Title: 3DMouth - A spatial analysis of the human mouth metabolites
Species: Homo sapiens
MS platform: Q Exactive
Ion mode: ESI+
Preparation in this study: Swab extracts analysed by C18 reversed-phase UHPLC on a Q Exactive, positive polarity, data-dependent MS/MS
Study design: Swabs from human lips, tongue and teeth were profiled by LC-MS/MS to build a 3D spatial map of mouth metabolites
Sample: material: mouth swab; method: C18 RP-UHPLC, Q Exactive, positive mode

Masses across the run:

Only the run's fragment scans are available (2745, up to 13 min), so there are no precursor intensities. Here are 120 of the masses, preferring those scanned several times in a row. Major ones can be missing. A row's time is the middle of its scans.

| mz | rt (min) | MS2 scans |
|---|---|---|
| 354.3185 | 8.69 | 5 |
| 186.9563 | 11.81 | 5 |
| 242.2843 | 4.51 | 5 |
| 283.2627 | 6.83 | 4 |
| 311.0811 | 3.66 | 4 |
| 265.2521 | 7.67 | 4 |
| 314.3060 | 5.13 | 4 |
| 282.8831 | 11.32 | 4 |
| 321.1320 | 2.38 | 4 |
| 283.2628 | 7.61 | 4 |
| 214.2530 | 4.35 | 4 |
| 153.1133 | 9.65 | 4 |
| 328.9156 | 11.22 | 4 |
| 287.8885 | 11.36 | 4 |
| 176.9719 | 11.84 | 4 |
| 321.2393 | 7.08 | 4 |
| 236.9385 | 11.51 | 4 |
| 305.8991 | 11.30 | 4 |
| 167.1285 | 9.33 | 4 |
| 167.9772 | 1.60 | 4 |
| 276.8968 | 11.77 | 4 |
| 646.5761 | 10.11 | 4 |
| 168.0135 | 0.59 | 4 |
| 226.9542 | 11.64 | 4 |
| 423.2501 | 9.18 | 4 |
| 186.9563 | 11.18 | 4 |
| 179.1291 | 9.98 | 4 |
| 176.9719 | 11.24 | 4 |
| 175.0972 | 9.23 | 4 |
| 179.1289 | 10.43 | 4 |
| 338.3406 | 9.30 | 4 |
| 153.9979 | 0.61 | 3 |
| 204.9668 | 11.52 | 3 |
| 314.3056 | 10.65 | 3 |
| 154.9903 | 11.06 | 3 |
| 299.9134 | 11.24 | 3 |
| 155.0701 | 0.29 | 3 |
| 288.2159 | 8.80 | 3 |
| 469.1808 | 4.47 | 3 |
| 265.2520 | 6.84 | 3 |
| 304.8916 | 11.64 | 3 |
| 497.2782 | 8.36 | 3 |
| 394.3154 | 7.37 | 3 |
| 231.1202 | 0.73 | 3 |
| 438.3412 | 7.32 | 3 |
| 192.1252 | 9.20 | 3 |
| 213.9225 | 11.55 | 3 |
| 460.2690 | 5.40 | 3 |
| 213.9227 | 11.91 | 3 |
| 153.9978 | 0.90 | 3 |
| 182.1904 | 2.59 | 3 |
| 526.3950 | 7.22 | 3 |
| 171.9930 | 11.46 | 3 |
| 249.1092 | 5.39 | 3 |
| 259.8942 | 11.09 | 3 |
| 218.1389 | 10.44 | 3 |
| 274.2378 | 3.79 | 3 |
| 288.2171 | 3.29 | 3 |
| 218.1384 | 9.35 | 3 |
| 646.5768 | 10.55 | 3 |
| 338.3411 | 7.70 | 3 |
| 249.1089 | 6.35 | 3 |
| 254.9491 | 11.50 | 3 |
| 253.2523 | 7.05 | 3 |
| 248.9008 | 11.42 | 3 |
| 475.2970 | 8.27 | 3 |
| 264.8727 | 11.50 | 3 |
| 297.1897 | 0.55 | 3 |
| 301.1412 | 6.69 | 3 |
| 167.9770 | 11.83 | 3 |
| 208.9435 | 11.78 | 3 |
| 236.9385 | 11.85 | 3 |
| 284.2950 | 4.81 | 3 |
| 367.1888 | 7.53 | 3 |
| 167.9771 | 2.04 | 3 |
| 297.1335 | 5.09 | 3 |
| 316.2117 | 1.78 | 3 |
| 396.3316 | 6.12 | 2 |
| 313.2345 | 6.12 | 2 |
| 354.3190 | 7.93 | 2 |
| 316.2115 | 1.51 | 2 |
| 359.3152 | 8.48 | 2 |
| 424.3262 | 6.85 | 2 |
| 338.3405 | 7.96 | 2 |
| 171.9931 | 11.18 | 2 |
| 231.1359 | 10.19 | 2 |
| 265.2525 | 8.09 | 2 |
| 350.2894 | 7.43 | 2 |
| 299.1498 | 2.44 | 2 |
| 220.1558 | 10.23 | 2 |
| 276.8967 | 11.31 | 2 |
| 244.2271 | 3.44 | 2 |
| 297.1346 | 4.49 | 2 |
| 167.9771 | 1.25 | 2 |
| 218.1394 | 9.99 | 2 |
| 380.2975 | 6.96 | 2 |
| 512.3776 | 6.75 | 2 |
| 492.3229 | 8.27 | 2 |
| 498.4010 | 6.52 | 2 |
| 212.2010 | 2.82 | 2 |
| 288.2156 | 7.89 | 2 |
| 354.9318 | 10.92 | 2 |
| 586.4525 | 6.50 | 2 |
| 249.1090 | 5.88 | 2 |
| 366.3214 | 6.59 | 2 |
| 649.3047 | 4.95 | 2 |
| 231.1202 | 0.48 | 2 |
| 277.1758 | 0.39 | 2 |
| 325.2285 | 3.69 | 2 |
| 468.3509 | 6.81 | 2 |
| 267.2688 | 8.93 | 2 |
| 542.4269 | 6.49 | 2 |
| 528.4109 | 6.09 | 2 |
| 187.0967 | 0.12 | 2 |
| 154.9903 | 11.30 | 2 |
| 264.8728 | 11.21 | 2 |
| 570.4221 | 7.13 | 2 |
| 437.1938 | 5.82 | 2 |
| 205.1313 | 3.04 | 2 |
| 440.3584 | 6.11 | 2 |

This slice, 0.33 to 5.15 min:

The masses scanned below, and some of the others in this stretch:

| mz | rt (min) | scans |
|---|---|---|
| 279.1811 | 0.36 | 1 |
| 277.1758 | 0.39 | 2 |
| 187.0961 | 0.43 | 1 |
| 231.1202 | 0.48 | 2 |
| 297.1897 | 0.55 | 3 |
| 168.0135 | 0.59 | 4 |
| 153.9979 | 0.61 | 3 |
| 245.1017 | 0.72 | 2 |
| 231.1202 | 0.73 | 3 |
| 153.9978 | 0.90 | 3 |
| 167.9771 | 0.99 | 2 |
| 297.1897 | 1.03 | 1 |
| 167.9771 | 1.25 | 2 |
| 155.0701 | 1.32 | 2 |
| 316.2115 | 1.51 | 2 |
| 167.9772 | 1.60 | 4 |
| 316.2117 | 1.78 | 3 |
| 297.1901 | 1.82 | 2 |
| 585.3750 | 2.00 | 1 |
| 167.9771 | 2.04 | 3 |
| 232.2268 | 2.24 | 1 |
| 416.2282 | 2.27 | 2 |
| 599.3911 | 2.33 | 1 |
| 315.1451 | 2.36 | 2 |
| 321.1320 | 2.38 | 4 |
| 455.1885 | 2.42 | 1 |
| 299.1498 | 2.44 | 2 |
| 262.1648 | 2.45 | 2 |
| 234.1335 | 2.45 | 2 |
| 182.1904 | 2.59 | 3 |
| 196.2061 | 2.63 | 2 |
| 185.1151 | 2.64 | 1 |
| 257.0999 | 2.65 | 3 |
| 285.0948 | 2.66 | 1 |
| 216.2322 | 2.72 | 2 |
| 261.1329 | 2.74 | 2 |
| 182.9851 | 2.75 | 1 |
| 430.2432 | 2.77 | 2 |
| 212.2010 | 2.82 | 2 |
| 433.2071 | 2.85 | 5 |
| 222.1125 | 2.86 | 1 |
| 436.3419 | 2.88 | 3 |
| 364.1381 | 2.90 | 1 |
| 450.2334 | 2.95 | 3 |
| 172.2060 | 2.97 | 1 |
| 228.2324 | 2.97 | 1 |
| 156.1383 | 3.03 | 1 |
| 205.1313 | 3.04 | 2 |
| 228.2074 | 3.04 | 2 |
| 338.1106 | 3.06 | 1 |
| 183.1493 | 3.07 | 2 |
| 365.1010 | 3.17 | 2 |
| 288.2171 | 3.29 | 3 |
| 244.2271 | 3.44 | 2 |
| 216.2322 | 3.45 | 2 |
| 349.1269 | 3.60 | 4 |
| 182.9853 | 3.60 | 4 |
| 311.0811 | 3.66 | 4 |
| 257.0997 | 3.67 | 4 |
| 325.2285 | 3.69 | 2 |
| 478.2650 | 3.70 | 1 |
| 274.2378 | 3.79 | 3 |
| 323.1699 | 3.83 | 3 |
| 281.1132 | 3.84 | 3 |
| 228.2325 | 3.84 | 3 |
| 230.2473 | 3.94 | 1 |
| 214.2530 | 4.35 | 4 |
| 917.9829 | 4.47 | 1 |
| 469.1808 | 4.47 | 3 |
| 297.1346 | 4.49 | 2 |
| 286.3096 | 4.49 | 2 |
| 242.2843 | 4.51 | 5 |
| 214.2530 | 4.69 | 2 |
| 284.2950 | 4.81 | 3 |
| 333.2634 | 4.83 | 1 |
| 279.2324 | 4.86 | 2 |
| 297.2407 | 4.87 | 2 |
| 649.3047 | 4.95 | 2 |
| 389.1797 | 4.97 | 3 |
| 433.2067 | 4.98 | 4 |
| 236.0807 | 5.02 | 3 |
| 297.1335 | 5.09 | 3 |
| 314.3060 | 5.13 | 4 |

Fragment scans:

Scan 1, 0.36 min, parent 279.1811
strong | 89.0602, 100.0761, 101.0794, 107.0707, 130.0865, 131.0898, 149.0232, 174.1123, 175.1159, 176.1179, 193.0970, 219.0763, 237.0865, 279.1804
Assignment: Fragments with one fitting formula: 107.0707 C4H11O3+, 89.0602 C4H9O2+. Possible markers: 89.0602 (polyethylene glycol unit). No confident formula. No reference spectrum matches.

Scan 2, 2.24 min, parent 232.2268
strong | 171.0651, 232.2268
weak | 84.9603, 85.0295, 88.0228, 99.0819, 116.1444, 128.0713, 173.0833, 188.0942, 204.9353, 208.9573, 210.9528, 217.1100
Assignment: Fragments with one fitting formula: 116.1444 C7H18N+. No confident formula. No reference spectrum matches.

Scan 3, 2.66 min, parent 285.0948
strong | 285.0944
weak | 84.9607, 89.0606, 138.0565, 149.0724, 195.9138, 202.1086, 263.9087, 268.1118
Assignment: Ion formula probably C11H18NaO7+. This ion alone may not settle the call.

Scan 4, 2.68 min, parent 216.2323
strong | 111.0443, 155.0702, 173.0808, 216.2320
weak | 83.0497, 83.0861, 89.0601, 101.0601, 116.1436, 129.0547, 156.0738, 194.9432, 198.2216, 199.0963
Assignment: Losses from the precursor: H2O to 198.2216. Fragments with one fitting formula: 116.1436 C7H18N+. No confident formula. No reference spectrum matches.

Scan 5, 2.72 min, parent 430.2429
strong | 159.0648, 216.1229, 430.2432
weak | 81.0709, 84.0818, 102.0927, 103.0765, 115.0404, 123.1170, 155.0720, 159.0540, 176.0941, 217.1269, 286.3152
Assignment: [M+H]+ of C21H35NO8, probably COC(=O)CCC(=O)OCCN1C(C)(C)CC(OC(=O)CCC(=O)OC)CC1(C)C.
Possible structures for C21H35NO8 [M+H]+ (probability): COC(=O)CCC(=O)OCCN1C(C)(C)CC(OC(=O)CCC(=O)OC)CC1(C)C, p=76%; not listed, p=24%
Assigned peaks: m/z 81.0709 C6H9+; m/z 84.0818 C5H10N+ tetrahydropyridinium (piperidine type); m/z 102.0927 C5H12NO+; m/z 103.0765 C5H11O2+; m/z 115.0404 C5H7O3+; m/z 123.1170 C9H15+; m/z 155.0720 C8H11O3+; m/z 216.1229 C10H18NO4+; m/z 430.2432 C21H36NO8+ precursor

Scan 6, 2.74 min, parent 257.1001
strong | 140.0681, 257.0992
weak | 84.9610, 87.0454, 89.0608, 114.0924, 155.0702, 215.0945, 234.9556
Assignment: Composition C10H18NaO6+; not identified further. This ion alone may not settle the call.

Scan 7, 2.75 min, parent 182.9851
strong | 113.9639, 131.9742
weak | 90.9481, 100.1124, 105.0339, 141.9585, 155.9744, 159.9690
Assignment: Likely inorganic or metal-containing ion.

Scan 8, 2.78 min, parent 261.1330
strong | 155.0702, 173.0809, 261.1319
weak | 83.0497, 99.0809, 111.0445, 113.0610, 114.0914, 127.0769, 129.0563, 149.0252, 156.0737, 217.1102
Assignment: Reads as magnesium adduct ion (MgC12H19N3O2+).

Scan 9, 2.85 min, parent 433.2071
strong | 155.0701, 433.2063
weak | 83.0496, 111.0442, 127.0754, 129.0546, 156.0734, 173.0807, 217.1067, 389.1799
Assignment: Ion formula probably C20H33O10+. A better scan would help confirm this.
Possible structures for C20H32O10 [M+H]+ (probability): 1,4,7,14,17,20-hexaoxacyclohexacosane-8,13,21,26-tetrone, O=C1CCCCC(=O)OCCOCCOC(=O)CCCCC(=O)OCCOCCO1, p=26%; not listed, p=74%
Assigned peaks: m/z 83.0496 C5H7O+; m/z 111.0442 C6H7O2+; m/z 127.0754 C7H11O2+; m/z 129.0546 C6H9O3+; m/z 155.0701 C8H11O3+; m/z 173.0807 C8H13O4+; m/z 433.2063 C20H33O10+ precursor

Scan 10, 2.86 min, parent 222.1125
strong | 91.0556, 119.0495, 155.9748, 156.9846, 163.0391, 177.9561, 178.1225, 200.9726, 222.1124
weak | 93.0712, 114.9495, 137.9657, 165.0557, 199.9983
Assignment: Composition C12H16NO3+; not identified further.

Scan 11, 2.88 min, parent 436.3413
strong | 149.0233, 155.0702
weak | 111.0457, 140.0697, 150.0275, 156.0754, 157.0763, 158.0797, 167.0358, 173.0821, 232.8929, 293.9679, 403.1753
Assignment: Ion formula probably C26H46NO4+. A better scan would help confirm this.
Assigned peaks: m/z 149.0233 C8H5O3+; m/z 155.0702 C8H11O3+; m/z 173.0821 C8H13O4+

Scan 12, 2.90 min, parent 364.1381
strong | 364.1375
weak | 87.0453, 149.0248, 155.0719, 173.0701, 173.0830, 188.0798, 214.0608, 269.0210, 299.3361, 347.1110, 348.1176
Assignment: Losses from the precursor: NH3 to 347.1110. Fragments with one fitting formula: 155.0719 C8H11O3+, 87.0453 C4H7O2+. No confident formula. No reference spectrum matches.

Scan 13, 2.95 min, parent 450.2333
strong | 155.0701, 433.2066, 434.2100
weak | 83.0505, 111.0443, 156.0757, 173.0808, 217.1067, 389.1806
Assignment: [M+NH4]+ of C20H32O10, probably 1,4,7,14,17,20-hexaoxacyclohexacosane-8,13,21,26-tetrone, O=C1CCCCC(=O)OCCOCCOC(=O)CCCCC(=O)OCCOCCO1.
Possible structures for C20H32O10 [M+NH4]+ (probability): 1,4,7,14,17,20-hexaoxacyclohexacosane-8,13,21,26-tetrone, O=C1CCCCC(=O)OCCOCCOC(=O)CCCCC(=O)OCCOCCO1, p=74%; not listed, p=26%
Assigned peaks: m/z 83.0505 C5H7O+; m/z 111.0443 C6H7O2+; m/z 155.0701 C8H11O3+; m/z 173.0808 C8H13O4+; m/z 389.1806 C18H29O9+ (loss of C2H7NO); m/z 433.2066 C20H33O10+ (loss of NH3)

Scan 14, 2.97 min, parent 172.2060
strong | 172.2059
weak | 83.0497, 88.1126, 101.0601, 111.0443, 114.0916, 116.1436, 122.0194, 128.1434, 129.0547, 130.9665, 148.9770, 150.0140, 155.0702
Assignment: Ion formula probably C11H26N+. The call may need more than this one scan.

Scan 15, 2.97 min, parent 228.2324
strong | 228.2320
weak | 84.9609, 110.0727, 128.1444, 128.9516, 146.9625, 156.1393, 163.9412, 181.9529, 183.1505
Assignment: Ion formula probably C14H30NO+. A better scan would help confirm this.

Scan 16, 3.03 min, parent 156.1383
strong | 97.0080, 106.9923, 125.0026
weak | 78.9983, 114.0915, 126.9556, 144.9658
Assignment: Ion formula probably C9H18NO+. Possibly formed in the source. Much of the strong signal is not assigned to this ion.

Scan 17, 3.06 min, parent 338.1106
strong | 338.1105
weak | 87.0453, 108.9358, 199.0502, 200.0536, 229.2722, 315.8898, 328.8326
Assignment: Fragments with one fitting formula: 87.0453 C4H7O2+. Candidate ion formulas, none certain: C13H24NO5S2+ 0.11. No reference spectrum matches.

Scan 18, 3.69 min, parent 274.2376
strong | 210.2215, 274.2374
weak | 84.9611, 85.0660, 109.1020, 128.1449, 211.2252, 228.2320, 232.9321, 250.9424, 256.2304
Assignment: C15H32NO3+; most likely C15H31NO3 as [M+H]+. No structure assigned. A better scan would help confirm this.
Assigned peaks: m/z 85.0660 C5H9O+; m/z 109.1020 C8H13+; m/z 128.1449 C8H18N+; m/z 210.2215 C14H28N+ (loss of CH2O2 + H2O); m/z 228.2320 C14H30NO+ (loss of CH2O2); m/z 274.2374 C15H32NO3+ precursor

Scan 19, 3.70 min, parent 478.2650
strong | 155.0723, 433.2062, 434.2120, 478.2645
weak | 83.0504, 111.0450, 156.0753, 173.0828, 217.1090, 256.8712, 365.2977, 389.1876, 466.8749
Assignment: Ion formula probably C22H40NO10+. This ion alone may not settle the call.

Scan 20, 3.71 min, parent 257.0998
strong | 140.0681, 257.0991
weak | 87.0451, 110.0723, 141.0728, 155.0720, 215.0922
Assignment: Composition C10H18NaO6+; not identified further. This ion alone may not settle the call.

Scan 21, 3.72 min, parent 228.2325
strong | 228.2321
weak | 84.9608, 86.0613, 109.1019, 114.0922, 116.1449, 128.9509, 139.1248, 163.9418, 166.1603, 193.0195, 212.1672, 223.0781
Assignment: Ion formula probably C14H30NO+. A better scan would help confirm this.

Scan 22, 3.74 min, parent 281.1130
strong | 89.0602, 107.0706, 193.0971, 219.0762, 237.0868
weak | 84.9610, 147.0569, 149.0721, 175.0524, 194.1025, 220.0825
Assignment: Fragments with one fitting formula: 107.0706 C4H11O3+, 89.0602 C4H9O2+. Possible markers: 89.0602 (polyethylene glycol unit). Candidate ion formulas, none certain: C13H17N2O5+ 0.29. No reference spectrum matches.

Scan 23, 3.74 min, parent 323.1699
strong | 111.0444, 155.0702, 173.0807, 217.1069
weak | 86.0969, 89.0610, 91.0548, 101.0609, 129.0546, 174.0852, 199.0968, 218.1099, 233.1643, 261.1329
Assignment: Fragments with one fitting formula: 101.0609 C5H9O2+, 91.0548 C7H7+, 89.0610 C4H9O2+, 86.0969 C5H12N+. Possible markers: 86.0969 (leucine or isoleucine immonium). No confident formula. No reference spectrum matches.

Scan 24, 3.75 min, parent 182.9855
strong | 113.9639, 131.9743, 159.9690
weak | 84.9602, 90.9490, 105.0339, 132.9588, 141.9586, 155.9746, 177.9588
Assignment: Likely inorganic or metal-containing ion.

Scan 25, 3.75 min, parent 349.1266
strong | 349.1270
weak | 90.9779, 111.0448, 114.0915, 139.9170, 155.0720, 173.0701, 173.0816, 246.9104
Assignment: Fragments with one fitting formula: 155.0720 C8H11O3+, 111.0448 C6H7O2+. No confident formula. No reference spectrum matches.

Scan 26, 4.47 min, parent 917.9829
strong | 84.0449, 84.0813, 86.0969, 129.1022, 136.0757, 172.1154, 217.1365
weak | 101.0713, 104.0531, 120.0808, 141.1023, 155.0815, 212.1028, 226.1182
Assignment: Fragments with one fitting formula: 120.0808 C8H10N+, 101.0713 C4H9N2O+, 86.0969 C5H12N+, 84.0813 C5H10N+, 84.0449 C4H6NO+. Possible markers: 120.0808 (phenylalanine immonium), 86.0969 (leucine or isoleucine immonium), 84.0813 (lysine or pipecolate immonium). No confident formula. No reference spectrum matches.

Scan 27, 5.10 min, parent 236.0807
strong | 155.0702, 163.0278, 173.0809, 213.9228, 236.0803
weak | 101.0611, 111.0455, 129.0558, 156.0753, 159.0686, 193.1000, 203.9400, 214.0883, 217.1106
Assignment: Fragments with one fitting formula: 129.0558 C6H9O3+, 111.0455 C6H7O2+, 101.0611 C5H9O2+. No confident formula. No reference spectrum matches.

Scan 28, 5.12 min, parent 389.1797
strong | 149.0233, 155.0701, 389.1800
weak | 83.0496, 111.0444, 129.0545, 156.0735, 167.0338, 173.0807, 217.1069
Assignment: Tentatively 1,4,7,14,17-pentaoxacyclotricosane-8,13,18,23-tetrone, O=C1CCCCC(=O)OCCOC(=O)CCCCC(=O)OCCOCCO1 (C18H28O9, [M+H]+).
Possible structures for C18H28O9 [M+H]+ (probability): 1,4,7,14,17-pentaoxacyclotricosane-8,13,18,23-tetrone, O=C1CCCCC(=O)OCCOC(=O)CCCCC(=O)OCCOCCO1, p=65%; not listed, p=35%
Assigned peaks: m/z 83.0496 C5H7O+; m/z 111.0444 C6H7O2+; m/z 129.0545 C6H9O3+; m/z 149.0233 C8H5O3+; m/z 155.0701 C8H11O3+; m/z 167.0338 C8H7O4+; m/z 173.0807 C8H13O4+; m/z 217.1069 C10H17O5+; m/z 389.1800 C18H29O9+ precursor

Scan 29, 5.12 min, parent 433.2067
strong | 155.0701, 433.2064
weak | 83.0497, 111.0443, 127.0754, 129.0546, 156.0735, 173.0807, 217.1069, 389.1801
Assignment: Tentatively 1,4,7,14,17,20-hexaoxacyclohexacosane-8,13,21,26-tetrone, O=C1CCCCC(=O)OCCOCCOC(=O)CCCCC(=O)OCCOCCO1 (C20H32O10, [M+H]+).
Possible structures for C20H32O10 [M+H]+ (probability): 1,4,7,14,17,20-hexaoxacyclohexacosane-8,13,21,26-tetrone, O=C1CCCCC(=O)OCCOCCOC(=O)CCCCC(=O)OCCOCCO1, p=67%; not listed, p=33%
Assigned peaks: m/z 83.0497 C5H7O+; m/z 111.0443 C6H7O2+; m/z 127.0754 C7H11O2+; m/z 129.0546 C6H9O3+; m/z 155.0701 C8H11O3+; m/z 173.0807 C8H13O4+; m/z 217.1069 C10H17O5+; m/z 433.2064 C20H33O10+ precursor

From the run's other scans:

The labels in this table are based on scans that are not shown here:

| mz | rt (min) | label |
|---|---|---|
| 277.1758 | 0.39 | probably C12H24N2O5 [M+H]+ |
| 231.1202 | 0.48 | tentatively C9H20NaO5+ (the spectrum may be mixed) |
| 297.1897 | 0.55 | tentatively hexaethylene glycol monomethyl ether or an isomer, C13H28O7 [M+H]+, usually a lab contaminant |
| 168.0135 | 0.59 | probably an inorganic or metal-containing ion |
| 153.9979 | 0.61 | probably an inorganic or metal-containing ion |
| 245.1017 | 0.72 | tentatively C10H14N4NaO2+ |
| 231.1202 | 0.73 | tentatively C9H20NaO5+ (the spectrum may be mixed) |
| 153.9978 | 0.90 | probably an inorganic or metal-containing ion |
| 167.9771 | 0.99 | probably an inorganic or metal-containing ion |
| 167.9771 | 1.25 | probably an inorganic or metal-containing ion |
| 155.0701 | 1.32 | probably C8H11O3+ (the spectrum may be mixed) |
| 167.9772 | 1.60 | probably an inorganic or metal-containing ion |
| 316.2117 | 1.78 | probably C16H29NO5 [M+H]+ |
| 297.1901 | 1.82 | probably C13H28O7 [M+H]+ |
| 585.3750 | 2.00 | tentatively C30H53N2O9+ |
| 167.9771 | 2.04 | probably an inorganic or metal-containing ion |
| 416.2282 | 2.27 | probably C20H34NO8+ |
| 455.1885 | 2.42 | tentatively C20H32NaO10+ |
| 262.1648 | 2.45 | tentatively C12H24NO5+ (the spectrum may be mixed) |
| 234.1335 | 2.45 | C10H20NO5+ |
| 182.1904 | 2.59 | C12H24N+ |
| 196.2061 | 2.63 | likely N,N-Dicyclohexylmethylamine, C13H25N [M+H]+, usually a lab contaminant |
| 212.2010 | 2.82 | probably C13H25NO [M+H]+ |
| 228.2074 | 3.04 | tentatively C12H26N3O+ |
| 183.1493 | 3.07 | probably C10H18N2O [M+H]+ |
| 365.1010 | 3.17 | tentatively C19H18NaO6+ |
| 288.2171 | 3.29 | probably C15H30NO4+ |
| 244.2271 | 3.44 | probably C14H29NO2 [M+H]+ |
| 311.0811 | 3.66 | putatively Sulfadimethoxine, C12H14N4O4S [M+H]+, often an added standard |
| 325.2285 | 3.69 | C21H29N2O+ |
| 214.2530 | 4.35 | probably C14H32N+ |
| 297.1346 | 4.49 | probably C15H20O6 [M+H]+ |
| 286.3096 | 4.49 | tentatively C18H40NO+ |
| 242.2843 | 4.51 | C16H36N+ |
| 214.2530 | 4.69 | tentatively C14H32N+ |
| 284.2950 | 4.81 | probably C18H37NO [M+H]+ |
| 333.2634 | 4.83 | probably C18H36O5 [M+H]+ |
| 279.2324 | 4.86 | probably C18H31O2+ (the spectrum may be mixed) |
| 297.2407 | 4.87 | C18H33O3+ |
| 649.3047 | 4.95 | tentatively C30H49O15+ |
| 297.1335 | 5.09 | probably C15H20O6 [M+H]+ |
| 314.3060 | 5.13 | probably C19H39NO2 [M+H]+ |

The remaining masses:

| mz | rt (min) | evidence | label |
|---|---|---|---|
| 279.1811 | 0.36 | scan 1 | unlabelled |
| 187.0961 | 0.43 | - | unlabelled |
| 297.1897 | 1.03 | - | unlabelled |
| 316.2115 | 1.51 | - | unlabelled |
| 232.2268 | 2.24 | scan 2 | unlabelled |
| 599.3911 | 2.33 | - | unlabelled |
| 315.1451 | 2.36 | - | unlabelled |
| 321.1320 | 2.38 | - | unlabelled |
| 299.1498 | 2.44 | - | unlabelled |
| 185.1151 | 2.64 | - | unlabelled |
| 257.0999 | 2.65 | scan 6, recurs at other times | probably C10H18NaO6+ (perhaps background, or a peak's tail) |
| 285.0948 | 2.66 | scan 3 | tentatively C11H18NaO7+ |
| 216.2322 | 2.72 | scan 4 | unlabelled |
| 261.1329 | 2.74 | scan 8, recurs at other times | probably a magnesium adduct ion (perhaps background, or a peak's tail) |
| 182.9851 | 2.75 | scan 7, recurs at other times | probably an inorganic or metal-containing ion (perhaps background, or a peak's tail) |
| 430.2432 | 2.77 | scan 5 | likely COC(=O)CCC(=O)OCCN1C(C)(C)CC(OC(=O)CCC(=O)OC)CC1(C)C, C21H35NO8 [M+H]+, usually a lab contaminant |
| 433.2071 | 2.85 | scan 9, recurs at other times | tentatively C20H33O10+ (perhaps background, or a peak's tail) |
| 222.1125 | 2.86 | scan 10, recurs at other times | probably C12H16NO3+ (perhaps background, or a peak's tail) |
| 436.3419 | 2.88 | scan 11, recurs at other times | tentatively C26H46NO4+ (perhaps background, or a peak's tail) |
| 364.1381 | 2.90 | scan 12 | unlabelled |
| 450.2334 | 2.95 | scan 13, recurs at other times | likely 1,4,7,14,17,20-hexaoxacyclohexacosane-8,13,21,26-tetrone, C20H32O10 [M+NH4]+, usually a lab contaminant (perhaps background, or a peak's tail) |
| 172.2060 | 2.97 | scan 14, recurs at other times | tentatively C11H26N+ (perhaps background, or a peak's tail) |
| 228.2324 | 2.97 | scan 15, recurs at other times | tentatively C14H30NO+ (perhaps background, or a peak's tail) |
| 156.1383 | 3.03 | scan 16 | tentatively C9H18NO+ (the spectrum may be mixed) |
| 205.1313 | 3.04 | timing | probably [M+Na]+ of the molecule that gives 183.1493 (C10H18N2O) |
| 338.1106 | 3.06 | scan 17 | unlabelled |
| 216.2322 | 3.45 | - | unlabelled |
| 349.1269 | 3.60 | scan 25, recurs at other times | unlabelled (perhaps background, or a peak's tail) |
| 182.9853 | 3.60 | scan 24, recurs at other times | probably an inorganic or metal-containing ion (perhaps background, or a peak's tail) |
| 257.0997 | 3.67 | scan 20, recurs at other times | probably C10H18NaO6+ (perhaps background, or a peak's tail) |
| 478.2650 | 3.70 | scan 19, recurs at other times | tentatively C22H40NO10+ (perhaps background, or a peak's tail) |
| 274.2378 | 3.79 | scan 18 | probably C15H31NO3 [M+H]+ |
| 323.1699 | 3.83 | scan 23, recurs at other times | unlabelled (perhaps background, or a peak's tail) |
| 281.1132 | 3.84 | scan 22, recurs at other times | unlabelled (perhaps background, or a peak's tail) |
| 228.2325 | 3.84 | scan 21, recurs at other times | tentatively C14H30NO+ (perhaps background, or a peak's tail) |
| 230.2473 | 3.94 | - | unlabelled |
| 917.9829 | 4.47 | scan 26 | unlabelled |
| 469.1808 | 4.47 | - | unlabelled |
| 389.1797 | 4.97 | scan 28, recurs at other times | tentatively 1,4,7,14,17-pentaoxacyclotricosane-8,13,18,23-tetrone, C18H28O9 [M+H]+, usually a lab contaminant (perhaps background, or a peak's tail) |
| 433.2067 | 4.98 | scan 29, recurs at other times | tentatively 1,4,7,14,17,20-hexaoxacyclohexacosane-8,13,21,26-tetrone, C20H32O10 [M+H]+, usually a lab contaminant (perhaps background, or a peak's tail) |
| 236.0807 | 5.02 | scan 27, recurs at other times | unlabelled (perhaps background, or a peak's tail) |

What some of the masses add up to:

- At 3.07 min, 2 masses probably come from one molecule, C10H18N2O: 183.1493 [M+H]+ and 205.1313 [M+Na]+.